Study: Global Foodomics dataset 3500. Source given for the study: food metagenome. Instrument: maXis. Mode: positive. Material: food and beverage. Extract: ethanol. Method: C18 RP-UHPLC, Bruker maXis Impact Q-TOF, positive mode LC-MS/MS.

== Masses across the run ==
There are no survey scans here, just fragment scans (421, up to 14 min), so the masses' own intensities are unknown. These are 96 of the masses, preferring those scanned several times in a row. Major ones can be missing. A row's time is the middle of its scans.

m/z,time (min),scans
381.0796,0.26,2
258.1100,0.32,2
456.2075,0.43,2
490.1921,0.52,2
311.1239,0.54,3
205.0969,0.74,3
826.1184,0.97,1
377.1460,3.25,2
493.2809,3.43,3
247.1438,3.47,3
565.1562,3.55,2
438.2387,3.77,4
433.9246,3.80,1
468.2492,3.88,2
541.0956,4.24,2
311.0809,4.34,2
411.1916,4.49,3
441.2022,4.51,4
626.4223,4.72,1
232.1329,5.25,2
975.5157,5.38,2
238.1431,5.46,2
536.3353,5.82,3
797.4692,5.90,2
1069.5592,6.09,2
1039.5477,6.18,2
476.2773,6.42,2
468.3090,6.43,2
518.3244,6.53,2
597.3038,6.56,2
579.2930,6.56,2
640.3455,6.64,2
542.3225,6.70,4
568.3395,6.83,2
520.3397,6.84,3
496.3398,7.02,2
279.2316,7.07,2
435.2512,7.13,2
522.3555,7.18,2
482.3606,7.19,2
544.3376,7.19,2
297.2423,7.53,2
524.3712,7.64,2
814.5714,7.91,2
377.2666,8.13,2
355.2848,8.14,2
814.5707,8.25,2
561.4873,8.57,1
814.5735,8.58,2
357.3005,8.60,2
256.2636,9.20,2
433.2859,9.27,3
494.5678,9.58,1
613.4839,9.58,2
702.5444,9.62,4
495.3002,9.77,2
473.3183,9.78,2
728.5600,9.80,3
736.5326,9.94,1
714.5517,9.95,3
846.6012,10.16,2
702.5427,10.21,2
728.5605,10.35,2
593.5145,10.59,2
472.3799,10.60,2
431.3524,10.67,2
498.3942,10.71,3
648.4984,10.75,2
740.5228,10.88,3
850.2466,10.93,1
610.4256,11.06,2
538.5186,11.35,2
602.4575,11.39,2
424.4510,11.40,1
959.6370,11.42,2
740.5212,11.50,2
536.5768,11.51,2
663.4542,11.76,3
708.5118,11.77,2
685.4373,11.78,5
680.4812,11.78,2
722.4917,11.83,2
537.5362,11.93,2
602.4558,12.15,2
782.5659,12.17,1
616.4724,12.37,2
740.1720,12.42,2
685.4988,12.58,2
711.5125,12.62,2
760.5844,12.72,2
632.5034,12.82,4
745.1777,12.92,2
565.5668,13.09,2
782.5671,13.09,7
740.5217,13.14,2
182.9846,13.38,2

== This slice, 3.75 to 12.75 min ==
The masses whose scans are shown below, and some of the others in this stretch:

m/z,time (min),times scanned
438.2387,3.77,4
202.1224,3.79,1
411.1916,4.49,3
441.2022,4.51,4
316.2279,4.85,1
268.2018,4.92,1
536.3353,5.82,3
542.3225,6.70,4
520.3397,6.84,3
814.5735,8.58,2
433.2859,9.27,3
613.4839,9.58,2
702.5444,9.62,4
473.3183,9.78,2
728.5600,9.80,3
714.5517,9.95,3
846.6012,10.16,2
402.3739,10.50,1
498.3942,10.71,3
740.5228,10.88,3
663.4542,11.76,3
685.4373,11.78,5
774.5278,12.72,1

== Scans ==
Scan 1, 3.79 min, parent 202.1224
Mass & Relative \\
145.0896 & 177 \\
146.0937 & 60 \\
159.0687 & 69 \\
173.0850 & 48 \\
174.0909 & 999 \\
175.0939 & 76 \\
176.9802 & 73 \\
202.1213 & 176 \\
Tentative composition C13H16NO+. This spectrum alone may not be enough to confirm it.
Peak assignments: 174.0909 = C11H12NO+ (loss of C2H4); 202.1213 = C13H16NO+ precursor
Ranked candidates for C13H15NO [M+H]+: 0.47 6-ethoxy-2,4-dimethylquinoline, CCOc1ccc2nc(C)cc(C)c2c1; 0.53 none of these

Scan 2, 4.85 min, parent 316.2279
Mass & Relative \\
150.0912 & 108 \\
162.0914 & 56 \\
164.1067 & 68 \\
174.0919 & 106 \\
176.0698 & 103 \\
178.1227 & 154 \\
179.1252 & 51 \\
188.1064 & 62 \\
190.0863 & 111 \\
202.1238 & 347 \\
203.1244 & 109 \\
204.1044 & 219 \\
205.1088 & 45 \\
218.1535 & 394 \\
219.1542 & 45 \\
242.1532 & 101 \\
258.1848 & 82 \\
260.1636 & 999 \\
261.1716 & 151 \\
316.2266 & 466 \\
Tentative composition C20H30NO2+. This scan alone may not settle the call.
Peak assignments: 150.0912 = C9H12NO+; 162.0914 = C10H12NO+; 164.1067 = C10H14NO+; 174.0919 = C11H12NO+; 176.0698 = C10H10NO2+; 178.1227 = C11H16NO+; 188.1064 = C12H14NO+; 190.0863 = C11H12NO2+; 218.1535 = C14H20NO+ (loss of C6H10O); 242.1532 = C16H20NO+ (loss of C4H10O); 258.1848 = C17H24NO+ (loss of C3H6O); 260.1636 = C16H22NO2+ (loss of C4H8); 261.1716 = C16H23NO2+•; 316.2266 = C20H30NO2+ precursor

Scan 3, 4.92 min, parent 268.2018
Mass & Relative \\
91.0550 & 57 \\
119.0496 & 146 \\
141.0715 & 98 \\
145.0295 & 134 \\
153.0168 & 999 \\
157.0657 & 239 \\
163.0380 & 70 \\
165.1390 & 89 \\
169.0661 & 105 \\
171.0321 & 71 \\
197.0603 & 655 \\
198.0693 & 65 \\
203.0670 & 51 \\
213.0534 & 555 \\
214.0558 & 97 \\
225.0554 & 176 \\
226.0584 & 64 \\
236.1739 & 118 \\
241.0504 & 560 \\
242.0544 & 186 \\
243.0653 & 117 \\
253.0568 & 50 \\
Ion formula C14H26N3O2+; adduct and structure open. This scan alone may not settle the call. Much of the strong signal is not assigned to this ion.

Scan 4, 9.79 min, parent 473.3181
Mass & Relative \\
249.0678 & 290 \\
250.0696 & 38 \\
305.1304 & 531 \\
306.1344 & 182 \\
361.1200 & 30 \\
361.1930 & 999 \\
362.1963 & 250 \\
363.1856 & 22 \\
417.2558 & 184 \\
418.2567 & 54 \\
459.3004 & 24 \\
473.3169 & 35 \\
Likely formula C29H45O3P ([M+H]+, ion C29H46O3P+). Likely class: Benzene and substituted derivatives.
Peak assignments: 249.0678 = C13H14O3P+; 305.1304 = C17H22O3P+; 361.1930 = C21H30O3P+; 417.2558 = C25H38O3P+ (loss of C4H8); 473.3169 = C29H46O3P+ precursor
Ranked candidates for C29H45O3P [M+H]+: 0.25 CC(C)(C)c1ccc(OP(C)(=O)Oc2ccc(C(C)(C)C)cc2C(C)(C)C)c(C(C)(C)C)c1; 0.14 bis(2,4-ditert-butylphenyl) methyl phosphite, COP(Oc1ccc(C(C)(C)C)cc1C(C)(C)C)Oc1ccc(C(C)(C)C)cc1C(C)(C)C; 0.11 Cc1cc(C(C)(C)C)c(OP(O)Oc2ccc(C(C)(C)C)cc2C(C)(C)C)c(C(C)(C)C)c1; 0.50 none of these

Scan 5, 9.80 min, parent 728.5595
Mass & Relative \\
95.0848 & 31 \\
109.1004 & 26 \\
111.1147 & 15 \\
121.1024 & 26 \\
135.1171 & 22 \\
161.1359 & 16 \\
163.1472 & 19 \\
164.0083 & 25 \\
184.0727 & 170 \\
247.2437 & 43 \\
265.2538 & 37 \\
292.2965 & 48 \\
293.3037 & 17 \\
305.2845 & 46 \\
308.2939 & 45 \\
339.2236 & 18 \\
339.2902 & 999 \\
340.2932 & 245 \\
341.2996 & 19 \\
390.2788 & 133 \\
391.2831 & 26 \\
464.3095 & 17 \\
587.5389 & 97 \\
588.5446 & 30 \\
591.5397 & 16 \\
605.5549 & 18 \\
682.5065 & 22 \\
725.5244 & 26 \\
Ion formula C41H79NO7P+; adduct and structure open. Likely class: Glycerophospholipids.
Peak assignments: 184.0727 = C5H15NO4P+; 305.2845 = C21H37O+; 308.2939 = C20H38NO+; 339.2902 = C21H39O3+; 390.2788 = C27H36NO+; 587.5389 = C39H71O3+

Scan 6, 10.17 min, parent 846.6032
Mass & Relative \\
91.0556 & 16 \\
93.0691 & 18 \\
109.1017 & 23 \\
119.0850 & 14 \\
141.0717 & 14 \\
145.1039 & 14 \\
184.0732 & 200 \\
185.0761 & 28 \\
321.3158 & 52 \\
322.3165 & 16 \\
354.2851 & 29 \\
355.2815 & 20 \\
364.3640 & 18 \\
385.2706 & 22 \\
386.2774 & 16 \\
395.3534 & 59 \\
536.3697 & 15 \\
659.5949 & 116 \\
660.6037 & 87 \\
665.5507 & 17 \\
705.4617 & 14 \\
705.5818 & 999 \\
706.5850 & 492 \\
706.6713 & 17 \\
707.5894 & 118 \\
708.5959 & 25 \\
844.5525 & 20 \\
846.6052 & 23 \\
Ion formula C49H85NO8P+; adduct and structure open. Likely class: Glycerophospholipids.
Peak assignments: 184.0732 = C5H15NO4P+; 321.3158 = C22H41O+; 659.5949 = C43H79O4+; 705.5818 = C47H77O4+; 846.6052 = C49H85NO8P+ precursor

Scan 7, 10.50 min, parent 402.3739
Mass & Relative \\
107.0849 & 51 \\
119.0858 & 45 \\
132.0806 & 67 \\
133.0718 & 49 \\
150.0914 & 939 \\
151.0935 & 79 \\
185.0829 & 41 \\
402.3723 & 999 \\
Likely formula C27H47NO ([M+H]+, ion C27H48NO+).
Peak assignments: 107.0849 = C8H11+; 119.0858 = C9H11+; 132.0806 = C9H10N+; 150.0914 = C9H12NO+; 402.3723 = C27H48NO+ precursor
Ranked candidates for C27H47NO [M+H]+: 0.18 N-octadecyl-3-phenylpropanamide, CCCCCCCCCCCCCCCCCCNC(=O)CCc1ccccc1; 0.11 CCCCCCCCCCCCCCCCCCNC(=O)c1ccc(CC)cc1 (in silico); 0.71 none of these

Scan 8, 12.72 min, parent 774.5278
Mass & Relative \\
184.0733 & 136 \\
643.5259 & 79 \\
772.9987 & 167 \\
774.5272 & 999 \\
Tentative composition C41H77NO10P+.

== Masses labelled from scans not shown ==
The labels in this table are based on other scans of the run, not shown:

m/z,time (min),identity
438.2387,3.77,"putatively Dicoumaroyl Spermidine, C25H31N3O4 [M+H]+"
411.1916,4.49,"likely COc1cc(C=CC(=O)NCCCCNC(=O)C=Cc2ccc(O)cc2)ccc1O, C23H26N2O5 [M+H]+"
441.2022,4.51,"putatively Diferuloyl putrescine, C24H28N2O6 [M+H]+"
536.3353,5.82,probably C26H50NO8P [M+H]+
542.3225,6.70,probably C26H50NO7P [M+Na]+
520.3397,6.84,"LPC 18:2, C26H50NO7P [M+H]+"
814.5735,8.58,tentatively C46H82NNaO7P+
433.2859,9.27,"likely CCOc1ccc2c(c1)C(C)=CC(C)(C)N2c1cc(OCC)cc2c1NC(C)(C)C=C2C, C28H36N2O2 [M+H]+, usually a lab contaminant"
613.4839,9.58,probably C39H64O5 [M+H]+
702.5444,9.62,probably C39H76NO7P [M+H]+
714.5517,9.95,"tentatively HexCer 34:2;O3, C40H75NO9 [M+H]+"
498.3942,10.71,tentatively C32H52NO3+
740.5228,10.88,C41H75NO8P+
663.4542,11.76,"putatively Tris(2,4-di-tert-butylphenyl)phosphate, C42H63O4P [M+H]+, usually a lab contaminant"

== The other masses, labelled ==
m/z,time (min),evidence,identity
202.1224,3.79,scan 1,tentatively C13H16NO+
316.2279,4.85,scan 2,tentatively C20H30NO2+
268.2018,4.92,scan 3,probably C14H26N3O2+ (the spectrum may be mixed)
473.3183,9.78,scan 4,probably C29H45O3P [M+H]+
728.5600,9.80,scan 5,C41H79NO7P+
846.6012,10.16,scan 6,C49H85NO8P+
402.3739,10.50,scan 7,probably C27H47NO [M+H]+
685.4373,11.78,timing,"probably [M+Na]+ of the molecule that gives 663.4542 (putatively Tris(2,4-di-tert-butylphenyl)phosphate), usually a lab contaminant"
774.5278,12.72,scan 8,tentatively C41H77NO10P+

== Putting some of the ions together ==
- At 11.76 min, 2 masses probably come from one molecule, putatively Tris(2,4-di-tert-butylphenyl)phosphate (C42H63O4P), usually a lab contaminant: 663.4542 [M+H]+ and 685.4373 [M+Na]+.